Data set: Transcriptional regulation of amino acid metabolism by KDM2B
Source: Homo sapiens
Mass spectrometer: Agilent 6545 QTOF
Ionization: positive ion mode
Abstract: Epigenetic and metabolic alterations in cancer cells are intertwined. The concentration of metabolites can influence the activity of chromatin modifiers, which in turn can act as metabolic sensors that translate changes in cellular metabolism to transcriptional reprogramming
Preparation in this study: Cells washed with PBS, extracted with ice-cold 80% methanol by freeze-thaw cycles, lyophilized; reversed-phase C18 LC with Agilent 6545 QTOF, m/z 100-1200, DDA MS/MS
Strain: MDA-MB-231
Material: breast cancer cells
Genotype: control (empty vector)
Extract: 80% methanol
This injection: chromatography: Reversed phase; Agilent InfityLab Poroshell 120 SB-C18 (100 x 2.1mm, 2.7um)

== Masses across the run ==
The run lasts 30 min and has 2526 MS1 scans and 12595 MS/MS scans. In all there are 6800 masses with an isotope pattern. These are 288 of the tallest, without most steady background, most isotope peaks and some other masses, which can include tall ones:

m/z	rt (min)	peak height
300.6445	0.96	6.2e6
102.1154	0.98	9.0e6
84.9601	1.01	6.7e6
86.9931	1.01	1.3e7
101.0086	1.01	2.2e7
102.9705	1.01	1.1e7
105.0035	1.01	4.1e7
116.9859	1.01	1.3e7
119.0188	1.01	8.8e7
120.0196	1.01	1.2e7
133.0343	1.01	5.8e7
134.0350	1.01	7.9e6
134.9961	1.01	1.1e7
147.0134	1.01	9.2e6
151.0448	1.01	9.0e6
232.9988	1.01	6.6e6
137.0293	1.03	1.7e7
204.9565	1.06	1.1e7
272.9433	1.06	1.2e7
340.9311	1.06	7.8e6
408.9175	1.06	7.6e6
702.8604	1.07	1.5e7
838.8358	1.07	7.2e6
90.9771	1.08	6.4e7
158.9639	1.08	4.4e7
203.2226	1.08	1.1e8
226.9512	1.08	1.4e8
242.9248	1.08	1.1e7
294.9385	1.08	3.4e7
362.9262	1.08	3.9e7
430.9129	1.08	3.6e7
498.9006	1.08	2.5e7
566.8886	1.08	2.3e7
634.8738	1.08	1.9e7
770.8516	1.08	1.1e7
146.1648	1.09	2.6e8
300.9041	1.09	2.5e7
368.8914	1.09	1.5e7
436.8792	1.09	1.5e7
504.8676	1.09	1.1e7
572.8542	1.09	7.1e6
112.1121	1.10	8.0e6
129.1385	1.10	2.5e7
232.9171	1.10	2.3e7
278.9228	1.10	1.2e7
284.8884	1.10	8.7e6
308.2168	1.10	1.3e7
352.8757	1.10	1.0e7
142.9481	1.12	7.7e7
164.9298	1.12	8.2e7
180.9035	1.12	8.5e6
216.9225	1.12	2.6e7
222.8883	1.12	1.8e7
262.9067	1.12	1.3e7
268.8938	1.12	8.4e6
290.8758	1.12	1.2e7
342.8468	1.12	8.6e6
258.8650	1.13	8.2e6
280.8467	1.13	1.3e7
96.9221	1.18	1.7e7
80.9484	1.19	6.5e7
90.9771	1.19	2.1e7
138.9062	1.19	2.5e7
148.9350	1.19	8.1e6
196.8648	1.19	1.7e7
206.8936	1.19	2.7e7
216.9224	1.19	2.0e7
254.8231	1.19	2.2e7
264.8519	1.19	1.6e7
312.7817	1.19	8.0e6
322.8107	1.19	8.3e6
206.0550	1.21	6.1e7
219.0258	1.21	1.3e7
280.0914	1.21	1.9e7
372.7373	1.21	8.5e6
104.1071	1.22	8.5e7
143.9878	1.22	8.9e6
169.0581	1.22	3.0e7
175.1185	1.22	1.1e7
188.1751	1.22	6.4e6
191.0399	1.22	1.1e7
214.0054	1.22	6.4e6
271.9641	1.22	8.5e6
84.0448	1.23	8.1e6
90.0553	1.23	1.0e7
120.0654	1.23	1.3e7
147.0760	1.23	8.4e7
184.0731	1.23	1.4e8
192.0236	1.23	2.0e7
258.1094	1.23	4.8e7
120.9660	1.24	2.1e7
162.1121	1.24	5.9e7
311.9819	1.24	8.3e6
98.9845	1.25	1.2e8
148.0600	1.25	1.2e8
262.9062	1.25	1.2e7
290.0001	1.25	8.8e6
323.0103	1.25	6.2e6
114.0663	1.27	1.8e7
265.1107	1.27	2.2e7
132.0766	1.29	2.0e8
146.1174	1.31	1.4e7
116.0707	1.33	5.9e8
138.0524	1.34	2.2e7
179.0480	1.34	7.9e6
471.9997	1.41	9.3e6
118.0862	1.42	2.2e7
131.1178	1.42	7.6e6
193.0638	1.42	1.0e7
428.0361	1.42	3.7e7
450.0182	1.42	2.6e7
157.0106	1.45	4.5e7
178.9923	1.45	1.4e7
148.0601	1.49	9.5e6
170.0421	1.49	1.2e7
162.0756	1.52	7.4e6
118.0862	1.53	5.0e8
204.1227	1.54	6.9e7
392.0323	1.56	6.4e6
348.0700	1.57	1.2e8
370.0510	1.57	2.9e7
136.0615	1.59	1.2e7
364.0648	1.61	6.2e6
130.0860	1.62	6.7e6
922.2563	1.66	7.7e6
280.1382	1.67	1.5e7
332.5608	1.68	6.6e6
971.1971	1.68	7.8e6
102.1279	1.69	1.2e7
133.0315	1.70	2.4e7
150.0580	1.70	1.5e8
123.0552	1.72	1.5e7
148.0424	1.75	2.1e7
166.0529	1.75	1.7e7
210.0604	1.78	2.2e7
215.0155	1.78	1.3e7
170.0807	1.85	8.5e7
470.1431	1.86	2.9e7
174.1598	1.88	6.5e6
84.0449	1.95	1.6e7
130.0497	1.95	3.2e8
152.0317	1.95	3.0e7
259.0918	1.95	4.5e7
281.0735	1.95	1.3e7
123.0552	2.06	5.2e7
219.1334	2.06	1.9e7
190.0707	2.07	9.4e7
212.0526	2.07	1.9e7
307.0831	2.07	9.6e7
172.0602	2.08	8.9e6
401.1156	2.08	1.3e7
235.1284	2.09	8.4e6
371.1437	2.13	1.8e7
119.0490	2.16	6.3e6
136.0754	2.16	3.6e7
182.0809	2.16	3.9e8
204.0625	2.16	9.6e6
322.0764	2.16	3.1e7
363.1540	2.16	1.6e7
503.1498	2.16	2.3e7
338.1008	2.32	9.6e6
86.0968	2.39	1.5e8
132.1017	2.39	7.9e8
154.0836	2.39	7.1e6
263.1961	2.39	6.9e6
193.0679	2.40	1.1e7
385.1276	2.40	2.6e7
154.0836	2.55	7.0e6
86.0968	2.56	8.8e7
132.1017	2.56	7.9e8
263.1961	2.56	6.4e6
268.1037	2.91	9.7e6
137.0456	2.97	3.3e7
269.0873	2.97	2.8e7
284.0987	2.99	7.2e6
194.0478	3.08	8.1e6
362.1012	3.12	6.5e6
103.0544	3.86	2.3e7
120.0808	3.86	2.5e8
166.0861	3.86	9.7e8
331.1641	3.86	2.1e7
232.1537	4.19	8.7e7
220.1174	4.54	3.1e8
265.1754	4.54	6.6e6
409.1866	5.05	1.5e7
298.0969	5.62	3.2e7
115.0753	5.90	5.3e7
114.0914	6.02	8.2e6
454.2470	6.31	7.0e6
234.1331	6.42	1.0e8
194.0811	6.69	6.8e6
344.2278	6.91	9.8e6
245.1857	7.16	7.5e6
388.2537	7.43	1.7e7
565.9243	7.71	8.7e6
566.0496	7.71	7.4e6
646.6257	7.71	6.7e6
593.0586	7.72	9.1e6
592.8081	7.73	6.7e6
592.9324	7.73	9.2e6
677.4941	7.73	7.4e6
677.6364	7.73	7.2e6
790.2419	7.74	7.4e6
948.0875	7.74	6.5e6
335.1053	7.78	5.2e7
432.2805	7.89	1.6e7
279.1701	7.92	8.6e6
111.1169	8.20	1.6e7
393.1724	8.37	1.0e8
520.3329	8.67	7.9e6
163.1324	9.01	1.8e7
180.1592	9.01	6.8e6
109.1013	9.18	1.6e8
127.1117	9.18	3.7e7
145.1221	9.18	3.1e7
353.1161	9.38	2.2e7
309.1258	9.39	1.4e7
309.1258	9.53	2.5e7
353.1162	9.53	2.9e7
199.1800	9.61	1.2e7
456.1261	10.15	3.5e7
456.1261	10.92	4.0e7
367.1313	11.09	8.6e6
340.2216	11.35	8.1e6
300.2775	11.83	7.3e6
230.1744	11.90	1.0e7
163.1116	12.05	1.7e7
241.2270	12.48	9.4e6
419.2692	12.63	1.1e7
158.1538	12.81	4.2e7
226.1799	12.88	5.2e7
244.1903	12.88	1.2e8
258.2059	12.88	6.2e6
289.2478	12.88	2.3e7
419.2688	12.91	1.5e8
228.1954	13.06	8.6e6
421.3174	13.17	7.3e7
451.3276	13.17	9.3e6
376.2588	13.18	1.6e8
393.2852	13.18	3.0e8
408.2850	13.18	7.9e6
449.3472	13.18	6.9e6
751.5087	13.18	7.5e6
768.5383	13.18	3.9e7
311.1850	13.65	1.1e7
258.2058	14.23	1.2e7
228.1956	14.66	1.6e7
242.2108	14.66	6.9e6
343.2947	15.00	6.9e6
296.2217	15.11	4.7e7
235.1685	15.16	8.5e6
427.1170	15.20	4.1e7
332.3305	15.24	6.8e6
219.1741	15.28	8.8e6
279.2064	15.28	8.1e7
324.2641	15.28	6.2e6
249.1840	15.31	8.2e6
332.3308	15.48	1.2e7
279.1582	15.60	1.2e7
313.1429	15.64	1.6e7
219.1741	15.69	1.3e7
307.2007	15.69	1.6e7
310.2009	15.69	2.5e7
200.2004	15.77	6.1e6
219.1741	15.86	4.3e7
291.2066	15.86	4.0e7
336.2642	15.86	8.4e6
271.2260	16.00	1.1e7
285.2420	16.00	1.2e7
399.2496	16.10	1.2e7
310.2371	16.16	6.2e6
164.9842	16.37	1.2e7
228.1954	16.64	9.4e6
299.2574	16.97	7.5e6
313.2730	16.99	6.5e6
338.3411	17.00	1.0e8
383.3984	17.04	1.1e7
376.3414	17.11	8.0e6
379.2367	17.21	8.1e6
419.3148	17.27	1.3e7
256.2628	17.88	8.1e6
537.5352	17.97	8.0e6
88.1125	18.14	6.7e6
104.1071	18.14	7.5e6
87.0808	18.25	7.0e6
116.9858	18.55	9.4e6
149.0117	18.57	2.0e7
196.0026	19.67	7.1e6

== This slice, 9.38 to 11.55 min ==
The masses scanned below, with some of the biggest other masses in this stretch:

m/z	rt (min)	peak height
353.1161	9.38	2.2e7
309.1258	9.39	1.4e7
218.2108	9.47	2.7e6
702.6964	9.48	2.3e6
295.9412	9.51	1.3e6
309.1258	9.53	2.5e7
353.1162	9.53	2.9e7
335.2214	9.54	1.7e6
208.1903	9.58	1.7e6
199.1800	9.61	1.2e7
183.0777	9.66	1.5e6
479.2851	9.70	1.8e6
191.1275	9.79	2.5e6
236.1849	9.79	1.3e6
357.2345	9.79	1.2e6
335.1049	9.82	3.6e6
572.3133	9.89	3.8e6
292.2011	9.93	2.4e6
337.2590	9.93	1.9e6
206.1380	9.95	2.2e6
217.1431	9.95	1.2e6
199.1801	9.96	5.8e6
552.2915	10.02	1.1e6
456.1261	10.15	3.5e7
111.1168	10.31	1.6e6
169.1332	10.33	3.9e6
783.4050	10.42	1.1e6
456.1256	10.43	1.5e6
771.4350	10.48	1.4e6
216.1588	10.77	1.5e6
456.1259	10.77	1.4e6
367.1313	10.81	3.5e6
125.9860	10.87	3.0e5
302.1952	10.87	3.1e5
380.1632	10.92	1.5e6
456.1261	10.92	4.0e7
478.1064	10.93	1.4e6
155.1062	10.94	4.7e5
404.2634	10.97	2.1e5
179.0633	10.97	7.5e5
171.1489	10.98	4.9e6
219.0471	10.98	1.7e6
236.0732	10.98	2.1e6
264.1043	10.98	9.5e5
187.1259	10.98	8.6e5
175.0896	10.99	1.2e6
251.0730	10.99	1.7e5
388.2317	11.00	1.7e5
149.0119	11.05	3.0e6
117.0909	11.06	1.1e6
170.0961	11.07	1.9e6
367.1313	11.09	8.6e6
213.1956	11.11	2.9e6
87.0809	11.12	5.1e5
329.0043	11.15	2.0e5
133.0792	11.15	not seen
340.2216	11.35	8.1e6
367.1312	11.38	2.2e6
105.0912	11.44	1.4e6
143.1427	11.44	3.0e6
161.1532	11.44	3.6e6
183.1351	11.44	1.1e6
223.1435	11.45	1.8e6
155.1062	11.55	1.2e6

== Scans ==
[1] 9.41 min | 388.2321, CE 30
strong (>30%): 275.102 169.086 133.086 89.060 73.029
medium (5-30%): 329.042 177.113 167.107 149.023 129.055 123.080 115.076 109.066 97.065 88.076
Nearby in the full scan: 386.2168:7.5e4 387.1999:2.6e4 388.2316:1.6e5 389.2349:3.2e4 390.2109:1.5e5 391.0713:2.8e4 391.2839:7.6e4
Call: Best ion formula, uncertain: C19H34NO7+.
Fragment ions:
275.102 C11H17NO7+•
177.113 C8H17O4+
169.086 C9H13O3+
167.107 C10H15O2+
149.023 C8H5O3+
133.086 C6H13O3+
129.055 C6H9O3+
123.080 C8H11O+
115.076 C6H11O2+
109.066 C7H9O+
97.065 C6H9O+
89.060 C4H9O2+
88.076 C4H10NO+
73.029 C3H5O2+

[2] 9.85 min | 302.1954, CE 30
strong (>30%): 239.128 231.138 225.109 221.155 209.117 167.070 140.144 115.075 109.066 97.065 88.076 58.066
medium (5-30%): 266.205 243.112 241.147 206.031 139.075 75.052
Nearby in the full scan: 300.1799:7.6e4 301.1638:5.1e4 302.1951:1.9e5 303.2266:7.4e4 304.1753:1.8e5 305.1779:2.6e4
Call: Ion formula C15H28NO5+; adduct and structure open.
Fragment ions:
239.128 C13H19O4+
231.138 C15H19O2+
221.155 C14H21O2+
209.117 C12H17O3+
140.144 C9H18N+ (C6H10O5 lost)
139.075 C8H11O2+ (C7H17NO3 lost)
115.075 C6H11O2+ (C9H17NO3 lost)
109.066 C7H9O+ (C8H19NO4 lost)
97.065 C6H9O+
88.076 C4H10NO+
58.066 C3H8N+

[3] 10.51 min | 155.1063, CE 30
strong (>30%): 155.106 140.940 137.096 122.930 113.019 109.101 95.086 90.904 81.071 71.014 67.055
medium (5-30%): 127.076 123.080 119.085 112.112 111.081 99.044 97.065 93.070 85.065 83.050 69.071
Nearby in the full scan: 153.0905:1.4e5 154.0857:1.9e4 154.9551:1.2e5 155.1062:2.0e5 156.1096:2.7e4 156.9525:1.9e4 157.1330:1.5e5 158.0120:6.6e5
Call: Ion C9H15O2+, likely [M+H]+ of C9H14O2; structure open.
Fragment ions:
155.106 C9H15O2+ precursor
137.096 C9H13O+ (H2O lost)
127.076 C7H11O2+ (C2H4 lost)
123.080 C8H11O+ (CH4O lost)
119.085 C9H11+ (2 H2O lost)
111.081 C7H11O+ (C2H4O lost)
109.101 C8H13+ (CH2O2 lost)
99.044 C5H7O2+ (C4H8 lost)
97.065 C6H9O+ (C3H6O lost)
95.086 C7H11+ (C2H4O2 lost)
93.070 C7H9+ (C2H6O2 lost)
85.065 C5H9O+ (C4H6O lost)
83.050 C5H7O+ (C4H8O lost)
81.071 C6H9+ (C3H6O2 lost)
71.014 C3H3O2+ (C6H12 lost)
69.071 C5H9+ (C4H6O2 lost)
67.055 C5H7+ (C4H8O2 lost)

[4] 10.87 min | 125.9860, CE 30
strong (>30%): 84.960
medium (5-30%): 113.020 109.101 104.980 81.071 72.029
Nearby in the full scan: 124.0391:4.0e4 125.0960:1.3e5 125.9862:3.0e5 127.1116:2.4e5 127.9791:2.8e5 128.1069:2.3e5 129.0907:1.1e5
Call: No confident match or formula.

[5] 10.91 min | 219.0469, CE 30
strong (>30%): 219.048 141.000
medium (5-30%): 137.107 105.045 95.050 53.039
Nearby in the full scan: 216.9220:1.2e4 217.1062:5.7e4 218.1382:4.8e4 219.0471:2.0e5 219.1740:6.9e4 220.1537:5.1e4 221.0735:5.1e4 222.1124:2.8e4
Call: [M+H]+ of C12H10O2S: Diphenylsulfone, O=S(=O)(c1ccccc1)c1ccccc1. Likely class: Benzene and substituted derivatives.
Fragment ions:
219.048 C12H11O2S+ precursor
141.000 C6H5O2S+ from *S(=O)(=O)c1ccccc1
95.050 C6H7O+ (C6H4OS lost)
53.039 C4H5+ (C8H6O2S lost)
Structure candidates for C12H10O2S [M+H]+, most likely first:
Diphenylsulfone, O=S(=O)(c1ccccc1)c1ccccc1, p=0.91
other, p=0.09

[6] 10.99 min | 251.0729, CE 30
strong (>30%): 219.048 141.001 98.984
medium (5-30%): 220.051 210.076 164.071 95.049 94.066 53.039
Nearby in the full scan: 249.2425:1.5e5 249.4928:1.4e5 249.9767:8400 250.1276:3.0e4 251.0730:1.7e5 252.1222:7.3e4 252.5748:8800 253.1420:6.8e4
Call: Best ion formula, uncertain: C13H15O3S+.
Fragment ions:
219.048 C12H11O2S+ (CH4O lost)
141.001 C6H5O2S+ (C7H10O lost)
95.049 C6H7O+ (C7H8O2S lost)
53.039 C4H5+ (C9H10O3S lost)

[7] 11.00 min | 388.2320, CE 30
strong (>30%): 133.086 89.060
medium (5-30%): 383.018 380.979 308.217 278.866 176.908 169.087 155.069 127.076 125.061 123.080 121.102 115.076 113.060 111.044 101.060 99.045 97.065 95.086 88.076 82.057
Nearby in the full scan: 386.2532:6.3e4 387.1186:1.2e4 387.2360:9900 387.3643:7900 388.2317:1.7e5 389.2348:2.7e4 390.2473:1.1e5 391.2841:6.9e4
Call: Best ion formula, uncertain: C19H34NO7+.
Fragment ions:
169.087 C9H13O3+
133.086 C6H13O3+
127.076 C7H11O2+
125.061 C7H9O2+
123.080 C8H11O+
121.102 C9H13+
115.076 C6H11O2+
113.060 C6H9O2+
111.044 C6H7O2+
101.060 C5H9O2+
99.045 C5H7O2+
97.065 C6H9O+
95.086 C7H11+
89.060 C4H9O2+
88.076 C4H10NO+

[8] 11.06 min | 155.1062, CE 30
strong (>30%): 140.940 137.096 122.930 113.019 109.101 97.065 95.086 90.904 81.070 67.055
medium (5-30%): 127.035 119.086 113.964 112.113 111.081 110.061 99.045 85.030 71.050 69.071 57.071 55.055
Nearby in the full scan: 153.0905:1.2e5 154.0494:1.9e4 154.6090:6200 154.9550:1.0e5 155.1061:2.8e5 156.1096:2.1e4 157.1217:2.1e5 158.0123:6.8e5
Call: Ion C9H15O2+, likely [M+H]+ of C9H14O2; structure open.
Fragment ions:
137.096 C9H13O+ (H2O lost)
119.086 C9H11+ (2 H2O lost)
111.081 C7H11O+ (C2H4O lost)
109.101 C8H13+ (CH2O2 lost)
99.045 C5H7O2+ (C4H8 lost)
97.065 C6H9O+ (C3H6O lost)
95.086 C7H11+ (C2H4O2 lost)
85.030 C4H5O2+ (C5H10 lost)
81.070 C6H9+ (C3H6O2 lost)
71.050 C4H7O+ (C5H8O lost)
69.071 C5H9+ (C4H6O2 lost)
67.055 C5H7+ (C4H8O2 lost)
57.071 C4H9+ (C5H6O2 lost)
55.055 C4H7+ (C5H8O2 lost)

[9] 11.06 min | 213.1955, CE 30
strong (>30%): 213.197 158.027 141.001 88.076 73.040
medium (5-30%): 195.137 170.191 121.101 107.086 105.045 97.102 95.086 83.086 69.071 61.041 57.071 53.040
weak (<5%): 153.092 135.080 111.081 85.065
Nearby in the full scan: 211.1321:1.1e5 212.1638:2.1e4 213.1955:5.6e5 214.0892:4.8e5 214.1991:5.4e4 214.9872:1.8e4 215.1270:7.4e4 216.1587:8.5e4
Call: Ion C12H25N2O+, likely [M+H]+ of C12H24N2O; structure open.
Fragment ions:
213.197 C12H25N2O+ precursor
170.191 C11H24N+ (HNCO lost)
121.101 C9H13+
111.081 C7H11O+ (C5H14N2 lost)
107.086 C8H11+
97.102 C7H13+ (C5H12N2O lost)
95.086 C7H11+ (C5H14N2O lost)
88.076 C4H10NO+ (C8H15N lost)
85.065 C5H9O+ (C7H16N2 lost)
83.086 C6H11+ (C6H14N2O lost)
73.040 C2H5N2O+ (C10H20 lost)
69.071 C5H9+ (C7H16N2O lost)
57.071 C4H9+ (C8H16N2O lost)
53.040 C4H5+ (C8H20N2O lost)
Structure candidates for C12H24N2O [M+H]+, most likely first:
CCCCCCCCC=CCNC(N)=O (in silico), p=0.11
5-nonyl-4,5-dihydro-1,3-oxazol-2-amine, CCCCCCCCCC1CN=C(N)O1, p=0.03
other, p=0.86

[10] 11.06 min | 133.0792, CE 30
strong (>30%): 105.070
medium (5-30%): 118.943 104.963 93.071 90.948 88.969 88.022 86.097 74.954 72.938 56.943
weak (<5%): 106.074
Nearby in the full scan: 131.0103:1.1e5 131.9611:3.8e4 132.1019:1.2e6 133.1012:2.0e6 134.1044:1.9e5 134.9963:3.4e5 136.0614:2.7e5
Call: Best ion formula, uncertain: C5H13N2S+. Some main peaks are unassigned, so the spectrum may be mixed.

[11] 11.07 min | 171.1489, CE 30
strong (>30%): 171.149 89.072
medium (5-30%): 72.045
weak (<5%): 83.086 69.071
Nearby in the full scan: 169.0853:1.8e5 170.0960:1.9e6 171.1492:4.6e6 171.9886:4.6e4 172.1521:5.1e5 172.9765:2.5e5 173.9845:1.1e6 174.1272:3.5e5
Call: Tentatively 3-Cyclohexyl-1,1-dimethylurea, CN(C)C(=O)NC1CCCCC1 (C9H18N2O, [M+H]+).
Fragment ions:
171.149 C9H19N2O+ precursor
89.072 C3H9N2O+ (C6H10 lost)
83.086 C6H11+ (C3H8N2O lost)
72.045 C3H6NO+ (C6H13N lost)
69.071 C5H9+ (C4H10N2O lost)
Structure candidates for C9H18N2O [M+H]+, most likely first:
3-Cyclohexyl-1,1-dimethylurea, CN(C)C(=O)NC1CCCCC1, p=0.66
other, p=0.34

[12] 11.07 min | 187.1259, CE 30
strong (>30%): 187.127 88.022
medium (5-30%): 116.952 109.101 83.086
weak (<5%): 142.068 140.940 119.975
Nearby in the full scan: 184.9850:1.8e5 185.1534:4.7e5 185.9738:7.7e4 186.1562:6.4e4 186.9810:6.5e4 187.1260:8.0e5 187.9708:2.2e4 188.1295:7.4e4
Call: Tentatively 3-cyclohexyl-1,1-dimethylthiourea, CN(C)C(=S)NC1CCCCC1 (C9H18N2S, [M+H]+).
Fragment ions:
187.127 C9H19N2S+ precursor
109.101 C8H13+ (CH6N2S lost)
88.022 C3H6NS+ (C6H13N lost)
83.086 C6H11+ (C3H8N2S lost)
Structure candidates for C9H18N2S [M+H]+, most likely first:
3-cyclohexyl-1,1-dimethylthiourea, CN(C)C(=S)NC1CCCCC1, p=0.60
other, p=0.40

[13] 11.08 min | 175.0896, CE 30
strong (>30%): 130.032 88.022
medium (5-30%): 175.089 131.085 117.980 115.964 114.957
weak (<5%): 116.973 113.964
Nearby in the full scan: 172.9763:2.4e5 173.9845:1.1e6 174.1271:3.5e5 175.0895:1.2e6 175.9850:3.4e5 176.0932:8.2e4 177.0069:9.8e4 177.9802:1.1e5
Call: Ion C7H15N2OS+, likely [M+H]+ of C7H14N2OS; structure open.
Fragment ions:
175.089 C7H15N2OS+ precursor
130.032 C5H8NOS+ (C2H7N lost)
88.022 C3H6NS+ (C4H9NO lost)
Structure candidates for C7H14N2OS [M+H]+, most likely first:
N,N-dimethylmorpholine-4-carbothioamide, CN(C)C(=S)N1CCOCC1, p=0.37
other, p=0.63

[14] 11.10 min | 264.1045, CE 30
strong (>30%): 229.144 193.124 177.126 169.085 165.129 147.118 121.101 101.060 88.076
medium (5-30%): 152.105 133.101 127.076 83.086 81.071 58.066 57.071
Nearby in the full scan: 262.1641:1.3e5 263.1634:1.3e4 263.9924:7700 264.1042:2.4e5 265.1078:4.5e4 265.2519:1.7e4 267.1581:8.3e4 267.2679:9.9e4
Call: Low-mass fragments fit 147.118 C11H15+, 127.076 C7H11O2+, 101.060 C5H9O2+, 88.076 C4H10NO+, 83.086 C6H11+, 81.071 C6H9+.

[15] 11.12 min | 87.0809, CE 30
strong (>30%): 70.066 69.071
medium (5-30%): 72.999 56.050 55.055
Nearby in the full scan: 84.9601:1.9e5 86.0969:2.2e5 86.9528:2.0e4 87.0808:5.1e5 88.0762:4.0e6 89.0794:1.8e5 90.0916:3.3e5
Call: Neutral losses: H2O to 69.071. Low-mass fragments fit 69.071 C5H9+, 56.050 C3H6N+.

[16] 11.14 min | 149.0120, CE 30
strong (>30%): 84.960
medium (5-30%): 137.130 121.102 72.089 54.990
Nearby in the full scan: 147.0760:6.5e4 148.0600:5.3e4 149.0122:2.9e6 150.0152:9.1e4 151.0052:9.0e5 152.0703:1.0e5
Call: Likely inorganic or metal-containing ion. A better scan would help confirm this.

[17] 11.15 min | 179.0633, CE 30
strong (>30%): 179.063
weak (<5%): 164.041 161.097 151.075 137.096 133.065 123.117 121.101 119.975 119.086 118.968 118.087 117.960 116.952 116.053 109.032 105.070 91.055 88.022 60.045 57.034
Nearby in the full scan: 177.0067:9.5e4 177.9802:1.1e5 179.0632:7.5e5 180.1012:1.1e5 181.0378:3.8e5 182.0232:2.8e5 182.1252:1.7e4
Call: Low-mass fragments fit 119.086 C9H11+, 118.087 C5H12NO2+, 105.070 C8H9+, 91.055 C7H7+. Commonly read as 91.055 (benzyl or tropylium), though other structures fit.

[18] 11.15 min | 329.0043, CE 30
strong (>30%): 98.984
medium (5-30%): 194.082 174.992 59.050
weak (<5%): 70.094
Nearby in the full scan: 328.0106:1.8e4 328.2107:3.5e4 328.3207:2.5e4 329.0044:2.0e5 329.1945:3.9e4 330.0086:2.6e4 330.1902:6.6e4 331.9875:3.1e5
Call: Likely inorganic or metal-containing ion. A better scan would help confirm this.

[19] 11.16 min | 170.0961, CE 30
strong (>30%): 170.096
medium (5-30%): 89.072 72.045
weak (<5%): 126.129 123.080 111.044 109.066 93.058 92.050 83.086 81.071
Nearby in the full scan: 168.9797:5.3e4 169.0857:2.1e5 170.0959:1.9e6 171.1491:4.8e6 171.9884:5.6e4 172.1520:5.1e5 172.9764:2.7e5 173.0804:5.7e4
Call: Ion formula C12H12N+; adduct and structure open.

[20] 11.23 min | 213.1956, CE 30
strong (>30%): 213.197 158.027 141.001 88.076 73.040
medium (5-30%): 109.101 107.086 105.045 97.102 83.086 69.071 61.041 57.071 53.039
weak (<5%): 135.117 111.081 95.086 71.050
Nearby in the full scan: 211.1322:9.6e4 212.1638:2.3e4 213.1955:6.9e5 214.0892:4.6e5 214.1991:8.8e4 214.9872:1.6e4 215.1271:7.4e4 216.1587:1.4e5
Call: Ion C12H25N2O+, likely [M+H]+ of C12H24N2O; structure open.
Fragment ions:
213.197 C12H25N2O+ precursor
135.117 C10H15+
111.081 C7H11O+ (C5H14N2 lost)
109.101 C8H13+ (C4H12N2O lost)
107.086 C8H11+
97.102 C7H13+ (C5H12N2O lost)
95.086 C7H11+ (C5H14N2O lost)
88.076 C4H10NO+ (C8H15N lost)
83.086 C6H11+ (C6H14N2O lost)
73.040 C2H5N2O+ (C10H20 lost)
71.050 C4H7O+ (C8H18N2 lost)
69.071 C5H9+ (C7H16N2O lost)
57.071 C4H9+ (C8H16N2O lost)
53.039 C4H5+ (C8H20N2O lost)
Structure candidates for C12H24N2O [M+H]+, most likely first:
CCCCCCCCC=CCNC(N)=O (in silico), p=0.11
5-nonyl-4,5-dihydro-1,3-oxazol-2-amine, CCCCCCCCCC1CN=C(N)O1, p=0.03
other, p=0.86

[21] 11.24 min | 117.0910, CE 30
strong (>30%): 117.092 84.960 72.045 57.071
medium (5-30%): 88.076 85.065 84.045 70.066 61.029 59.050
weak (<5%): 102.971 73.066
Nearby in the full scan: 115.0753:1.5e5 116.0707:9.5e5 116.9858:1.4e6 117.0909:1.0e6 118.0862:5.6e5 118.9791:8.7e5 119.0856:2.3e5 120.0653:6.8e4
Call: Neutral losses: C2H4O2 to 57.071. Low-mass fragments fit 88.076 C4H10NO+, 85.065 C5H9O+, 72.045 C3H6NO+. The spectrum may be mixed.

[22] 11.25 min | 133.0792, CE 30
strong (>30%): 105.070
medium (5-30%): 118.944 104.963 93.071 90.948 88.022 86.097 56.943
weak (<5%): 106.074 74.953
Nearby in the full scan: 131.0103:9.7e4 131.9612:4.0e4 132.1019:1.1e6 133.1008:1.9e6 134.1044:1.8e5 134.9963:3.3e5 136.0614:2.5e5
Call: Best ion formula, uncertain: C5H13N2S+. Some main peaks are unassigned, so the spectrum may be mixed.

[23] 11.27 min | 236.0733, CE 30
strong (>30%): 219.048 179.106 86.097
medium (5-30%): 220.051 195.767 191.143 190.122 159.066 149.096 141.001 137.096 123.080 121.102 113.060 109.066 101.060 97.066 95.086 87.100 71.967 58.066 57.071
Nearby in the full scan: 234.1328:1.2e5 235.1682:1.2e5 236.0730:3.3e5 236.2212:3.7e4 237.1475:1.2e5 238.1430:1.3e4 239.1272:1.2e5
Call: This mass peaks at the same time as that of scan 5, and the two masses fit one molecule, C12H10O2S, as [M+H]+ there and [M+NH4]+ here. Tentatively Diphenylsulfone, O=S(=O)(c1ccccc1)c1ccccc1 (C12H10O2S, [M+NH4]+).

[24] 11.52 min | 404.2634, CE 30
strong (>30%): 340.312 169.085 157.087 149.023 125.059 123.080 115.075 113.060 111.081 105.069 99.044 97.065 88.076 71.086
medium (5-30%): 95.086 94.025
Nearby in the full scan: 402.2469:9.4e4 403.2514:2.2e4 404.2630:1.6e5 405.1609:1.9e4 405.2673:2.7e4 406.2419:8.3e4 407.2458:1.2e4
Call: Best ion formula, uncertain: C20H38NO7+.
Fragment ions:
157.087 C8H13O3+
149.023 C8H5O3+
125.059 C7H9O2+
123.080 C8H11O+
115.075 C6H11O2+
113.060 C6H9O2+
111.081 C7H11O+
105.069 C8H9+
99.044 C5H7O2+
97.065 C6H9O+
95.086 C7H11+
71.086 C5H11+

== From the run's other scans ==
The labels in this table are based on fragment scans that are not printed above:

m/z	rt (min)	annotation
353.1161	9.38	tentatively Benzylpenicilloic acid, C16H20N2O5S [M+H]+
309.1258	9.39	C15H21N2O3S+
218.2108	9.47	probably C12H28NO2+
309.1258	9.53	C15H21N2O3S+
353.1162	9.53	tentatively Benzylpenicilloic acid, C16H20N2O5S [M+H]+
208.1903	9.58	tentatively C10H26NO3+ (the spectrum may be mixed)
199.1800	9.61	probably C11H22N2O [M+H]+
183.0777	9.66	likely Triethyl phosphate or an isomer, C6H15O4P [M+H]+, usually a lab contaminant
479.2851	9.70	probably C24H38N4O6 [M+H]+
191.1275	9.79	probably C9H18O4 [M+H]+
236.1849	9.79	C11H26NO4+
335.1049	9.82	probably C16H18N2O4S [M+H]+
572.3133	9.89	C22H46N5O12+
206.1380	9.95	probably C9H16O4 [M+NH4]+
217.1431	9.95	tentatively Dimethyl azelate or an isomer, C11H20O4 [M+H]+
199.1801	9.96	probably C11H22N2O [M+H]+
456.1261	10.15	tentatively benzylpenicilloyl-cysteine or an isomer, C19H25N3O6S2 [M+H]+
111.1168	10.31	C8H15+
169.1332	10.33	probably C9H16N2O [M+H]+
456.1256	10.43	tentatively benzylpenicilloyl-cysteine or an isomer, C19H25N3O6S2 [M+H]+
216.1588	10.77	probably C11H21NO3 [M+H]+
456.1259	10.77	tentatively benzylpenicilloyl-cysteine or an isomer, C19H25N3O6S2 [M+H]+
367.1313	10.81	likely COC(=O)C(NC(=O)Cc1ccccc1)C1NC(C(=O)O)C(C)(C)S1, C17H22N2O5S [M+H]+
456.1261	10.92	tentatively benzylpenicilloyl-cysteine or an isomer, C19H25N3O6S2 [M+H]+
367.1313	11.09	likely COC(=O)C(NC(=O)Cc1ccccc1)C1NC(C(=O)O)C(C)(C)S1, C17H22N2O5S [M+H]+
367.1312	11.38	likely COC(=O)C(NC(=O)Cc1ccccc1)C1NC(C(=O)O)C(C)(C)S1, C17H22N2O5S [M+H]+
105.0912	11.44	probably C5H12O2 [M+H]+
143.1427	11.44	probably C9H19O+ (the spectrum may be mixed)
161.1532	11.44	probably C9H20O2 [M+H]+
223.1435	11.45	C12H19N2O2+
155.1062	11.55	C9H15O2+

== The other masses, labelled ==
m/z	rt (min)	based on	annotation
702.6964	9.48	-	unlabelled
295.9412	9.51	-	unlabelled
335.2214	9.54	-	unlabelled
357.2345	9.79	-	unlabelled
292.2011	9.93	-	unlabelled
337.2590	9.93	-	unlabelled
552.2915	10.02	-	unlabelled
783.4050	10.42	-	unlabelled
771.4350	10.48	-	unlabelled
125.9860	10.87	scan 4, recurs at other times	unlabelled (perhaps background, or a peak's tail)
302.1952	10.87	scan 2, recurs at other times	C15H28NO5+ (perhaps background, or a peak's tail)
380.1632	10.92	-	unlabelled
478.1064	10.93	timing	probably [M+Na]+ of the molecule that gives 456.1261 (tentatively benzylpenicilloyl-cysteine or an isomer)
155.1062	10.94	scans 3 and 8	probably C9H14O2 [M+H]+
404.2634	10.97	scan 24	tentatively C20H38NO7+
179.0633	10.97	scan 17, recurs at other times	unlabelled (perhaps background, or a peak's tail)
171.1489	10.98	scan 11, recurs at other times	tentatively 3-Cyclohexyl-1,1-dimethylurea, C9H18N2O [M+H]+ (perhaps background, or a peak's tail)
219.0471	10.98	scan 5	Diphenylsulfone, C12H10O2S [M+H]+, usually a lab contaminant
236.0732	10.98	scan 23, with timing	probably [M+NH4]+ of the molecule that gives 219.0471 (Diphenylsulfone), usually a lab contaminant
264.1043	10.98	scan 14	unlabelled
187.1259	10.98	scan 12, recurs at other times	tentatively 3-cyclohexyl-1,1-dimethylthiourea, C9H18N2S [M+H]+ (perhaps background, or a peak's tail)
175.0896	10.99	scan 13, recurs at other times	probably C7H14N2OS [M+H]+ (perhaps background, or a peak's tail)
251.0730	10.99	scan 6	tentatively C13H15O3S+
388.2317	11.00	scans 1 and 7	tentatively C19H34NO7+
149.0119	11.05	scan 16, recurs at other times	probably an inorganic or metal-containing ion (perhaps background, or a peak's tail)
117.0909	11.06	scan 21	unlabelled
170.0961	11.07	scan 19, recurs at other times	probably C12H12N+ (perhaps background, or a peak's tail)
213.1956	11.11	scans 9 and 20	probably C12H24N2O [M+H]+
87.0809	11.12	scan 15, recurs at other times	unlabelled (perhaps background, or a peak's tail)
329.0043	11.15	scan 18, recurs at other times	probably an inorganic or metal-containing ion (perhaps background, or a peak's tail)
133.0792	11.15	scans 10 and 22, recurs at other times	tentatively C5H13N2S+ (the spectrum may be mixed) (not in the survey scan, so doubtful) (perhaps background, or a peak's tail)
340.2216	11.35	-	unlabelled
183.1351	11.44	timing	probably [M+Na]+ of the molecule that gives 161.1532 (C9H20O2)

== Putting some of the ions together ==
- At 10.92 min, 2 masses probably come from one molecule, tentatively benzylpenicilloyl-cysteine or an isomer (C19H25N3O6S2): 456.1261 [M+H]+ and 478.1064 [M+Na]+.
- At 10.98 min, 2 masses probably come from one molecule, Diphenylsulfone (C12H10O2S), usually a lab contaminant: 219.0471 [M+H]+ and 236.0732 [M+NH4]+.
- At 11.44 min, 2 masses probably come from one molecule, C9H20O2: 161.1532 [M+H]+ and 183.1351 [M+Na]+.